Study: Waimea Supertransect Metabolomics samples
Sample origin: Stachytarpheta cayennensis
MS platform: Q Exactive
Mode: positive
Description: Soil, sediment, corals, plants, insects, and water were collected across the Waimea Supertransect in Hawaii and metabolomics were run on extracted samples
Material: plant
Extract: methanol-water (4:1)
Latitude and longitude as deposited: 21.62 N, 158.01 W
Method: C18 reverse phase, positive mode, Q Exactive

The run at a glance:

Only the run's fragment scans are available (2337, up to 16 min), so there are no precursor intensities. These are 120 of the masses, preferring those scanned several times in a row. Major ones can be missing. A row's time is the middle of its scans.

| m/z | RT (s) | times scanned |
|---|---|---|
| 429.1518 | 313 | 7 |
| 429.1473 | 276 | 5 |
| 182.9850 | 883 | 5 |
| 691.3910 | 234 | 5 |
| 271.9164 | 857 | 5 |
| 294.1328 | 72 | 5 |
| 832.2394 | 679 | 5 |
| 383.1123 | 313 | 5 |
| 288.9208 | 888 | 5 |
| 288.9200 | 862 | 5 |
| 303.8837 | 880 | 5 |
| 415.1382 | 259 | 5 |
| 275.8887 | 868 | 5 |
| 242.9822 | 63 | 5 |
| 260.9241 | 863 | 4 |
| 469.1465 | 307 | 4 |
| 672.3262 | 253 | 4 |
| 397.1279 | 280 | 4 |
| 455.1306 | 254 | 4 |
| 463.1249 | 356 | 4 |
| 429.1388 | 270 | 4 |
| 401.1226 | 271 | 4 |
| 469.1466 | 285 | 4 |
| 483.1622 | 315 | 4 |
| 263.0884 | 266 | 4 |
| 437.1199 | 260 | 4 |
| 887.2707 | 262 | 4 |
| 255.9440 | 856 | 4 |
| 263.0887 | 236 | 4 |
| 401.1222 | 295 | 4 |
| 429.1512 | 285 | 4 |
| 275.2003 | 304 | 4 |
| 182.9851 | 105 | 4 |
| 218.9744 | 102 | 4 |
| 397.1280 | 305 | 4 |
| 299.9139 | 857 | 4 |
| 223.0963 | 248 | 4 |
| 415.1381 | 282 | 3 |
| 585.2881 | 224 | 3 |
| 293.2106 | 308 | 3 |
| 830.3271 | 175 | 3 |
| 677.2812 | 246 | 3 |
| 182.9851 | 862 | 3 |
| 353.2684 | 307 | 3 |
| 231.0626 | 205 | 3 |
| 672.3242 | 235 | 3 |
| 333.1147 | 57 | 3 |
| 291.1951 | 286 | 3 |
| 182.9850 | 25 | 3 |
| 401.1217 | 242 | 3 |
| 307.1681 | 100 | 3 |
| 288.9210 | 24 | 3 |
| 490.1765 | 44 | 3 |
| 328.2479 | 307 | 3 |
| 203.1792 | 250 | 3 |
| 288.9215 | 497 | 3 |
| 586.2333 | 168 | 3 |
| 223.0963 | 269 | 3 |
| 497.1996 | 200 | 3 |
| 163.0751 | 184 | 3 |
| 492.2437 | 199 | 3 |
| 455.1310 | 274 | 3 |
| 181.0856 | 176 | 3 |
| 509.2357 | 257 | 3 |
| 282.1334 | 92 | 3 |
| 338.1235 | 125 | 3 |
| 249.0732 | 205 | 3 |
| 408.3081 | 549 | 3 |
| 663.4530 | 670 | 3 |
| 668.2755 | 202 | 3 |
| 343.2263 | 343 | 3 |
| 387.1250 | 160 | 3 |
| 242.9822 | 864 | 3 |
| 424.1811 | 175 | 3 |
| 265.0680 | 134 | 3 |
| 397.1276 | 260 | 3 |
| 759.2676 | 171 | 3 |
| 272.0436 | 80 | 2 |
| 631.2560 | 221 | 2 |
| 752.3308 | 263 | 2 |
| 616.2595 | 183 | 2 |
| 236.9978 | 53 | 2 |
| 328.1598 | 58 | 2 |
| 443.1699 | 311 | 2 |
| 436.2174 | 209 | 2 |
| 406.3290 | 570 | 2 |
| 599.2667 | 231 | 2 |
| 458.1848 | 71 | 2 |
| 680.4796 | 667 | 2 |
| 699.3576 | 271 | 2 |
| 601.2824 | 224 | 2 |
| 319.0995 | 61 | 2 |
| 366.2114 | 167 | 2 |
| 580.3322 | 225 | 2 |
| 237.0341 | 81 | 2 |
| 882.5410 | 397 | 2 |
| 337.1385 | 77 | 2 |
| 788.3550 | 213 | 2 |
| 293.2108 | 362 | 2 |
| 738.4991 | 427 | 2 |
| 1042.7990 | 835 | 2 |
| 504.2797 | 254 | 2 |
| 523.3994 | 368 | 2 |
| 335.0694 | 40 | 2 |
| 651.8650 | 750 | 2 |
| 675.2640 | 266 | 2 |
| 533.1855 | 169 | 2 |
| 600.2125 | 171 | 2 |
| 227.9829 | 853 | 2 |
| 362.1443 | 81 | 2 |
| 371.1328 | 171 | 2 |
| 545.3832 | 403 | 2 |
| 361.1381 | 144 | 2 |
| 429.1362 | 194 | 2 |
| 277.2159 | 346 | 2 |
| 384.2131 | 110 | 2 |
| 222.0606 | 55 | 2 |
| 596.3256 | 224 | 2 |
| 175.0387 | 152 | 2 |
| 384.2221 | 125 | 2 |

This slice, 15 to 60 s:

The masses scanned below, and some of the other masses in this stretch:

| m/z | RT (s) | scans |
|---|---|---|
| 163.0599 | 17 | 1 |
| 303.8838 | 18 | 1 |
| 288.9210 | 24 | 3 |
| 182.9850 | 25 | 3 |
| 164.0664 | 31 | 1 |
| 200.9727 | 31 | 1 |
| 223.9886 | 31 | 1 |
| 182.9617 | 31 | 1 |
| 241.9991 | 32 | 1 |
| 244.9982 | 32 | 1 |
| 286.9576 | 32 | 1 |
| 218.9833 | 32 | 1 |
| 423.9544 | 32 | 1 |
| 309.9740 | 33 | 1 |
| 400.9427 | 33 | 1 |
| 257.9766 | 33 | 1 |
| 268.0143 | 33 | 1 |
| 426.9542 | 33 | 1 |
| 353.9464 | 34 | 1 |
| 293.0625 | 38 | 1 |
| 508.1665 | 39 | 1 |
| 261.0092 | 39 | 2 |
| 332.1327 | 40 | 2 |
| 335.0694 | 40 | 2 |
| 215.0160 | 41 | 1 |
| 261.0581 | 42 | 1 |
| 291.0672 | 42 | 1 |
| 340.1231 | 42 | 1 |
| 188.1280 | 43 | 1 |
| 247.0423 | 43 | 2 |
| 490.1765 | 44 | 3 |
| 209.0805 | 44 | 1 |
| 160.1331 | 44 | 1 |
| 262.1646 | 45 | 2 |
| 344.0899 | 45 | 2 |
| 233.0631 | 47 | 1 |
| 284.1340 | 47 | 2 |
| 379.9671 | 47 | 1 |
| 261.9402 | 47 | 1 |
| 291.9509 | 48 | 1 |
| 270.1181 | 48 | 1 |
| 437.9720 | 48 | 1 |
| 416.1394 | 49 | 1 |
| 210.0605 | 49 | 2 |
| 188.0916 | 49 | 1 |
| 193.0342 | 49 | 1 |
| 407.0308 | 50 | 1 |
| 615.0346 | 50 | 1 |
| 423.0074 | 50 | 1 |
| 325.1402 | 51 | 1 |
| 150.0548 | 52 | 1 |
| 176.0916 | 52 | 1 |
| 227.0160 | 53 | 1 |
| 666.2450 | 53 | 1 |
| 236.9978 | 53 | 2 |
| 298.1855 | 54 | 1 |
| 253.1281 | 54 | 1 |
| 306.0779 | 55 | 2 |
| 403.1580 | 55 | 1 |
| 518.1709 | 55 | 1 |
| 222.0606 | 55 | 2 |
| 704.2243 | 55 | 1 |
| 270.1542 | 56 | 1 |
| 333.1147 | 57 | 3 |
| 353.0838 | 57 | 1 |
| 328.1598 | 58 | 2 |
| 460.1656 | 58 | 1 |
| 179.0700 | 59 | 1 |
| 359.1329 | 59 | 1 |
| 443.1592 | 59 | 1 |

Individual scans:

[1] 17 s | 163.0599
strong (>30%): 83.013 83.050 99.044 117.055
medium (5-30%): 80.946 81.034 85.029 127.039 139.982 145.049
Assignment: The ion is C6H11O5+. Estimated probability 1.00.

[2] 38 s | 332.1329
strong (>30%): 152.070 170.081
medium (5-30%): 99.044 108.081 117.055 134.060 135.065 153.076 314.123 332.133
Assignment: The ion is C14H22NO8+. Estimated probability 1.00.

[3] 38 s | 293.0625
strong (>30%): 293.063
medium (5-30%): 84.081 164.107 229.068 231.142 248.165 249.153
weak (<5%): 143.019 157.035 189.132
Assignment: Small ions: 84.081 C5H10N+. Possible markers: 84.081 (lysine or pipecolate immonium). Formula: undetermined. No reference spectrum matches.

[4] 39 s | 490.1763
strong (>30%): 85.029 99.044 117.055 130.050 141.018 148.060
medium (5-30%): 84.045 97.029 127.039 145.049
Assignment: The ion is C17H32NO15+. This scan alone may not settle the call. Estimated probability 0.98.

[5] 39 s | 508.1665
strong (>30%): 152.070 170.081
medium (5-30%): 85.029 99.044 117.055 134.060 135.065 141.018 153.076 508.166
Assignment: Small ions: 170.081 C8H12NO3+, 152.070 C8H10NO2+, 135.065 C5H11O4+, 99.044 C5H7O2+, 85.029 C4H5O2+. Candidate ion formulas, none certain: C20H30NO14+ 0.43; C21H34NO9S2+ 0.13. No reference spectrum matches.

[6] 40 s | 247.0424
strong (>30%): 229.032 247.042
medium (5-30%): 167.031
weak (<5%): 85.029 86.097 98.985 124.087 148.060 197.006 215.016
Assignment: Likely formula C7H12O8 ([M+Na]+, ion C7H12NaO8+). Estimated probability 0.97.
Possible structures for C7H12O8 [M+Na]+ (probability): 2,3,4,5-tetrahydroxy-6-methoxy-6-oxohexanoic acid, COC(=O)C(O)C(O)C(O)C(O)C(=O)O (in silico) 6% | 3,4,5,6-tetrahydroxy-3-methoxyoxane-2-carboxylic acid, COC1(O)C(C(=O)O)OC(O)C(O)C1O 6% | 2,3-dihydroxy-3-(3,4,5-trihydroxyoxolan-2-yl)propanoic acid, O=C(O)C(O)C(O)C1OC(O)C(O)C1O 5% | 2,3,4,5,6-pentahydroxy-7-oxoheptanoic acid, O=CC(O)C(O)C(O)C(O)C(O)C(=O)O 4% | something else 79%

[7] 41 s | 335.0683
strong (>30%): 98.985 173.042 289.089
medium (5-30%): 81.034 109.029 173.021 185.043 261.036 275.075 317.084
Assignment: Small ions: 109.029 C6H5O2+. Formula: undetermined. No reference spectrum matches.

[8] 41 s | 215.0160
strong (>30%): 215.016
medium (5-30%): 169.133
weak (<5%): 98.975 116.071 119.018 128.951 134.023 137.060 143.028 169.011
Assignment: Neutral losses: CH2O2 to 169.011. The ion is C6H8NaO7+. This scan alone may not settle the call.

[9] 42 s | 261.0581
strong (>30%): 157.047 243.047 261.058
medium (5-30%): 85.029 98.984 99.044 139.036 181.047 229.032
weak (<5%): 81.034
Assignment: Likely formula C8H14O8 ([M+Na]+, ion C8H14NaO8+). Estimated probability 0.99.

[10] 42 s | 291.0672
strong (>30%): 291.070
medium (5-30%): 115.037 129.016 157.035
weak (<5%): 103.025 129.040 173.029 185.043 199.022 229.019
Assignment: Likely formula C9H16O9 ([M+Na]+, ion C9H16NaO9+). Estimated probability 0.97.

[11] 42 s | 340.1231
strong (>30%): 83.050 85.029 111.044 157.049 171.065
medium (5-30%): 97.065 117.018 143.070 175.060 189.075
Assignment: Likely formula C12H18O10 ([M+NH4]+, ion C12H22NO10+). Estimated probability 0.75.
Possible structures for C12H18O10 [M+NH4]+ (probability): Lepidimoic acid, CC1OC(O)C(OC2OC(C(=O)O)=CC(O)C2O)C(O)C1O 17% | CC(O)C(O)C(O)C(C=O)OC1OC(C(=O)O)=CC(O)C1O 3% | something else 80%

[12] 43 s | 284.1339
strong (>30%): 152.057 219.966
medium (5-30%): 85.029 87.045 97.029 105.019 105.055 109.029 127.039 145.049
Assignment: The ion is C10H22NO8+. This scan alone may not settle the call.

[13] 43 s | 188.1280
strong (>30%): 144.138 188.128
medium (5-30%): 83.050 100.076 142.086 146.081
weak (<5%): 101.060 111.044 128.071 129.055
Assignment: The ion is C9H18NO3+. Estimated probability 0.97.

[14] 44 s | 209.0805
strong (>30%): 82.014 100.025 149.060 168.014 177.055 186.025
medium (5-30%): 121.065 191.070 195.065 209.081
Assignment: Neutral losses: H2O to 191.070, CH4O to 177.055, C2H4O2 to 149.060. The ion is C11H13O4+. Some main peaks are unassigned, so the spectrum may be mixed.

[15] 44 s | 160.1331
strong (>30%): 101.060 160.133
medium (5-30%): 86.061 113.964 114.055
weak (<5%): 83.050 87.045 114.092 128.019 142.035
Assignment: The ion is C8H18NO2+. Estimated probability 0.99.

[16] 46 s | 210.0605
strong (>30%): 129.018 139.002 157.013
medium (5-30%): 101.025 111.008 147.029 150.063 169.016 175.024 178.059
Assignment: Neutral losses: H2O + NH3 to 175.024. [M+NH4]+ of C6H8O7; best candidate, uncertain: Citric acid, O=C(O)CC(O)(CC(=O)O)C(=O)O. Estimated probability 0.63. Class: Carboxylic acids and derivatives.
Possible structures for C6H8O7 [M+NH4]+ (probability): Citric acid, O=C(O)CC(O)(CC(=O)O)C(=O)O 63% | 2-(dioxiran-3-ylmethyl)-2-hydroxybutanedioic acid, O=C(O)CC(O)(CC1OO1)C(=O)O 11% | 2-[(3R)-3,5,5-trihydroxy-2-oxooxolan-3-yl]acetic acid, O=C(O)CC1(O)CC(O)(O)OC1=O 5% | 1-hydroxypropane-1,1,3-tricarboxylic acid, O=C(O)CCC(O)(C(=O)O)C(=O)O 3% | something else 18%

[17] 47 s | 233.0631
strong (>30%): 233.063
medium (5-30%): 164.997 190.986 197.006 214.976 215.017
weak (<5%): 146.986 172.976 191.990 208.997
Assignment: Tentative composition C7H14NaO7+. This ion alone may not settle the call.

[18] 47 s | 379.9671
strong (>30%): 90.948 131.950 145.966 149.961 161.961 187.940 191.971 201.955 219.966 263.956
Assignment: Likely inorganic or metal-containing ion. Estimated probability 0.80.

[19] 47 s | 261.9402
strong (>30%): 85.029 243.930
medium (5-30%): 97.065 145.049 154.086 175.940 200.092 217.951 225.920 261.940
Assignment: Likely inorganic or metal-containing ion. This scan alone may not settle the call. Estimated probability 0.78.

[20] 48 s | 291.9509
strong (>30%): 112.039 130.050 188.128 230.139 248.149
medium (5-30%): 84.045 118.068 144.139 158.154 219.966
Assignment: Likely inorganic or metal-containing ion. This scan alone may not settle the call. Estimated probability 0.78.

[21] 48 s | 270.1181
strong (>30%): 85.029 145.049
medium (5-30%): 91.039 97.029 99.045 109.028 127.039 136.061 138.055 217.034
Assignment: Likely formula C9H16O8 ([M+NH4]+, ion C9H20NO8+). Estimated probability 0.94.

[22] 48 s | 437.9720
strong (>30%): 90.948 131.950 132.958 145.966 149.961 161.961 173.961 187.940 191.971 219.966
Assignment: Likely inorganic or metal-containing ion. Estimated probability 0.80.

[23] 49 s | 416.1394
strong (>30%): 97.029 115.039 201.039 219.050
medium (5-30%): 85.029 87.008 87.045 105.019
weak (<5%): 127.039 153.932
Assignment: Likely formula C14H22O13 ([M+NH4]+, ion C14H26NO13+). Estimated probability 0.96. Class: Organooxygen compounds.

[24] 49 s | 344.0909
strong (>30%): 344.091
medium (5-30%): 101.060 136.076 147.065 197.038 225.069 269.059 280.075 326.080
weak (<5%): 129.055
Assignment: Likely formula C13H17N3O6S ([M+H]+, ion C13H18N3O6S+). Estimated probability 0.73.

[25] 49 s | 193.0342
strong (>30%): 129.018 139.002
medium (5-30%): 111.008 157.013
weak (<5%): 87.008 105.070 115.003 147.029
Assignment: Comes out with scan 16, and the two masses fit one molecule, C6H8O7, as [M+NH4]+ there and [M+H]+ here. C6H8O7, seen as [M+H]+. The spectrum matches Citric acid, O=C(O)CC(O)(CC(=O)O)C(=O)O (MSI level 2). Belongs to Organic acids and derivatives / Carboxylic acids and derivatives.

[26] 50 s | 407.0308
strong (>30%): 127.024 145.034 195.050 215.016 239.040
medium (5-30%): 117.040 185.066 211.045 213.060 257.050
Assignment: Candidate ion formulas, none certain: C18H10F3N2O4S+ 0.89. The first would be C18H9F3N2O4S as [M+H]+. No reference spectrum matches.

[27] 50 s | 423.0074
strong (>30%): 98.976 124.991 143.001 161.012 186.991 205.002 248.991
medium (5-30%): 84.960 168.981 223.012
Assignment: Reads as calcium adduct ion (CaC13H14NO11Na+). Estimated probability 0.69.

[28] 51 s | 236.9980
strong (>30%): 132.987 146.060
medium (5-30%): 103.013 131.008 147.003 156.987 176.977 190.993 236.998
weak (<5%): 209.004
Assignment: Comes out with scan 25, and together they fit one molecule, C6H8O7, as [M+H]+ there and [M+2Na-H]+ here. From this scan alone: Likely inorganic or metal-containing ion. This scan alone may not settle the call. Estimated probability 0.78.

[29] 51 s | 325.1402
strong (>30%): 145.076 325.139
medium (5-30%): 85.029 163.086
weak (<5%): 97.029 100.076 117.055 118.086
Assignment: Likely formula C15H20N2O6 ([M+H]+, ion C15H21N2O6+). Estimated probability 0.97. Class: Organooxygen compounds.
Possible structures for C15H20N2O6 [M+H]+ (probability): Cc1ccc2nc(COC3OC(CO)C(O)C(O)C3O)[nH]c2c1 (in silico) 14% | something else 86%

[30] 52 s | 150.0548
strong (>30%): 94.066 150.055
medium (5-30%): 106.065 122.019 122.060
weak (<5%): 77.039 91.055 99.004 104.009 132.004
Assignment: The ion is C8H8NO2+. Estimated probability 1.00. Class: Pyridines and derivatives.

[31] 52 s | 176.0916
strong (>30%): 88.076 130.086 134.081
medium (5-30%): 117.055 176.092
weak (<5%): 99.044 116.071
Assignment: Likely formula C7H13NO4 ([M+H]+, ion C7H14NO4+). Estimated probability 0.98.

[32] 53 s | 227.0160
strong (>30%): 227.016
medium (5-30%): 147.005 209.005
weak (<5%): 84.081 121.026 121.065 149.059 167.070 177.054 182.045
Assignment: Neutral losses: H2O to 209.005. Formula: undetermined. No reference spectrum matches.

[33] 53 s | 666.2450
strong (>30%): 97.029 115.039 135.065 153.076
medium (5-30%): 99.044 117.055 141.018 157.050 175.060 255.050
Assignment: Likely formula C24H40O20 ([M+NH4]+, ion C24H44NO20+). Estimated probability 0.98. Class: Organooxygen compounds.

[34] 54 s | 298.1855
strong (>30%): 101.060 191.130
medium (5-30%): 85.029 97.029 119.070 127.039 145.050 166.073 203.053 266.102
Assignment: Small ions: 119.070 C5H11O3+, 101.060 C5H9O2+, 97.029 C5H5O2+, 85.029 C4H5O2+. Candidate ion formulas, none certain: C12H28NO7+ 0.40. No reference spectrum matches.

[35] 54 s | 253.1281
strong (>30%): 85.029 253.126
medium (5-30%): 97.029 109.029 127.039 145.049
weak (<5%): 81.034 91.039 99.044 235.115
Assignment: Likely formula C10H20O7 ([M+H]+, ion C10H21O7+). Estimated probability 0.94.

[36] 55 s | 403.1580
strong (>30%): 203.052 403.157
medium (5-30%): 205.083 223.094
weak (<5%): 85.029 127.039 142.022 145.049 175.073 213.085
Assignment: Likely formula C16H28O10 ([M+Na]+, ion C16H28NaO10+). Estimated probability 0.97.

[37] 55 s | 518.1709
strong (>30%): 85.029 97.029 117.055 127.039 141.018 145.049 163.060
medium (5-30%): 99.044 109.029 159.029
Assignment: Likely formula C18H28O16 ([M+NH4]+, ion C18H32NO16+). Estimated probability 0.99. Class: Organooxygen compounds.

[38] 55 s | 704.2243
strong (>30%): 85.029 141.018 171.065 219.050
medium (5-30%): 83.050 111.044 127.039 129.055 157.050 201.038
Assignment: Likely formula C26H38O21 ([M+NH4]+, ion C26H42NO21+). Estimated probability 0.98.

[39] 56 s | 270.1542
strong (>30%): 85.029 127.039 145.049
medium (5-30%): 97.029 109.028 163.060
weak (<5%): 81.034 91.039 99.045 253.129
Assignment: Appears at about the same time as scan 35, and together they fit one molecule, C10H20O7, as [M+H]+ there and [M+NH4]+ here. So this ion is probably C10H24NO7+.

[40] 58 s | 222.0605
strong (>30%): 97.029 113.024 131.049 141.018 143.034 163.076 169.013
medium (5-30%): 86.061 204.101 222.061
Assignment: The ion is C7H12NO7+. Estimated probability 0.99.

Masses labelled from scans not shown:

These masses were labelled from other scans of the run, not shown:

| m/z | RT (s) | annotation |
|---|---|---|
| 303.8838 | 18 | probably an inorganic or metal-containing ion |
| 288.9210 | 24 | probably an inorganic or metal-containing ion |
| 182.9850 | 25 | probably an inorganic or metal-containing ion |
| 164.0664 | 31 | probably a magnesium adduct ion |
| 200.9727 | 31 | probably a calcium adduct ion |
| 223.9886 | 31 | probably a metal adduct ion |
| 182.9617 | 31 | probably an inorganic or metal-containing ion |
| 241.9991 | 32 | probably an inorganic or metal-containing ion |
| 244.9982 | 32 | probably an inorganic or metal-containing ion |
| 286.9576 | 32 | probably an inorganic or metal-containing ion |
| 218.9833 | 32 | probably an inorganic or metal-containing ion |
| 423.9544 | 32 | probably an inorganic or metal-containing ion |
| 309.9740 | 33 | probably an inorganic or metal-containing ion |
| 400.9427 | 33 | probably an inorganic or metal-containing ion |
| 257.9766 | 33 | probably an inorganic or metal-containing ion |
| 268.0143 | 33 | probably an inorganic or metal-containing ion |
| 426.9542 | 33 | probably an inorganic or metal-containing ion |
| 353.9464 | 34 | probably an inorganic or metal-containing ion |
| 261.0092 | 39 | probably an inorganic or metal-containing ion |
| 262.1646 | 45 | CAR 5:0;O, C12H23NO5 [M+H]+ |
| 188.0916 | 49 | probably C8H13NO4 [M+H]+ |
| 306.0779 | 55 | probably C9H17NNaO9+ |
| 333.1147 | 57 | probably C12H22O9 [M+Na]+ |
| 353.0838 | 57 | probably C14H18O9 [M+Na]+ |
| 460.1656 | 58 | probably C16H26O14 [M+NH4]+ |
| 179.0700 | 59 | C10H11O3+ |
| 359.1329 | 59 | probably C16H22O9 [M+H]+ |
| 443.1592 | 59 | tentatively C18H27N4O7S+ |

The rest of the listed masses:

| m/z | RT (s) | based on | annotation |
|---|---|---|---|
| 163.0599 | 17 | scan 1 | C6H11O5+ |
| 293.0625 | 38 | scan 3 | unknown |
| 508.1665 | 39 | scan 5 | unknown |
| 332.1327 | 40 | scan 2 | C14H22NO8+ |
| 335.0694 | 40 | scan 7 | unknown |
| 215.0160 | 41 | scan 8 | probably C6H8NaO7+ |
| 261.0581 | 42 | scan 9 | probably C8H14O8 [M+Na]+ |
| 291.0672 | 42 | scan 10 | probably C9H16O9 [M+Na]+ |
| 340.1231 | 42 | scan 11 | probably C12H18O10 [M+NH4]+ |
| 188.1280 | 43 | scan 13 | C9H18NO3+ |
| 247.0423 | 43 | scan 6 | probably C7H12O8 [M+Na]+ |
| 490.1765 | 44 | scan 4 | probably C17H32NO15+ |
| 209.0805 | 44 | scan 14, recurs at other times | probably C11H13O4+ (the spectrum may be mixed) (perhaps background, or a peak's tail) |
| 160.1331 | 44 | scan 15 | C8H18NO2+ |
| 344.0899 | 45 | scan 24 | probably C13H17N3O6S [M+H]+ |
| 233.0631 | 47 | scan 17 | tentatively C7H14NaO7+ |
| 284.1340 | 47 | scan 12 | probably C10H22NO8+ |
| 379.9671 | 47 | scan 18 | probably an inorganic or metal-containing ion |
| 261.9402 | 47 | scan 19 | probably an inorganic or metal-containing ion |
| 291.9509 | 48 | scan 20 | probably an inorganic or metal-containing ion |
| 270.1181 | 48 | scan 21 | probably C9H16O8 [M+NH4]+ |
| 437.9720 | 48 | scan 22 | probably an inorganic or metal-containing ion |
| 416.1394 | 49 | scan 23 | probably C14H22O13 [M+NH4]+ |
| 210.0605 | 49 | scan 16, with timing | probably [M+NH4]+ of the molecule that gives 193.0342 (putatively Citric acid) |
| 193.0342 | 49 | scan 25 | putatively Citric acid, C6H8O7 [M+H]+ |
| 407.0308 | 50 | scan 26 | unknown |
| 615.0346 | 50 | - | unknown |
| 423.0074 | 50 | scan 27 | probably a calcium adduct ion |
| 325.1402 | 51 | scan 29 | probably C15H20N2O6 [M+H]+ |
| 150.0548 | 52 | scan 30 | C8H8NO2+ |
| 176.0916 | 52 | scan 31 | probably C7H13NO4 [M+H]+ |
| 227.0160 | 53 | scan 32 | unknown |
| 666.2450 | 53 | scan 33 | probably C24H40O20 [M+NH4]+ |
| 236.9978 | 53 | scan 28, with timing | probably [M+2Na-H]+ of the molecule that gives 193.0342 (putatively Citric acid) |
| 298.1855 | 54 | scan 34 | unknown |
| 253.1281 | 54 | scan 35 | probably C10H20O7 [M+H]+ |
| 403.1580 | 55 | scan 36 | probably C16H28O10 [M+Na]+ |
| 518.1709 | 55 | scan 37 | probably C18H28O16 [M+NH4]+ |
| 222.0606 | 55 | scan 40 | C7H12NO7+ |
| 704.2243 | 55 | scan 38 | probably C26H38O21 [M+NH4]+ |
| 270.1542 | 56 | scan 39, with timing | probably [M+NH4]+ of the molecule that gives 253.1281 (C10H20O7) |
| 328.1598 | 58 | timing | probably [M+NH4]+ of the molecule that gives 333.1147 (C12H22O9) |

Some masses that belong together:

- At 49 s, 3 masses probably come from one molecule, putatively Citric acid (C6H8O7): 193.0342 [M+H]+, 210.0605 [M+NH4]+ and 236.9978 [M+2Na-H]+.
- At 54 s, 2 masses probably come from one molecule, C10H20O7: 253.1281 [M+H]+ and 270.1542 [M+NH4]+.
- At 57 s, 2 masses probably come from one molecule, C12H22O9: 333.1147 [M+Na]+ and 328.1598 [M+NH4]+.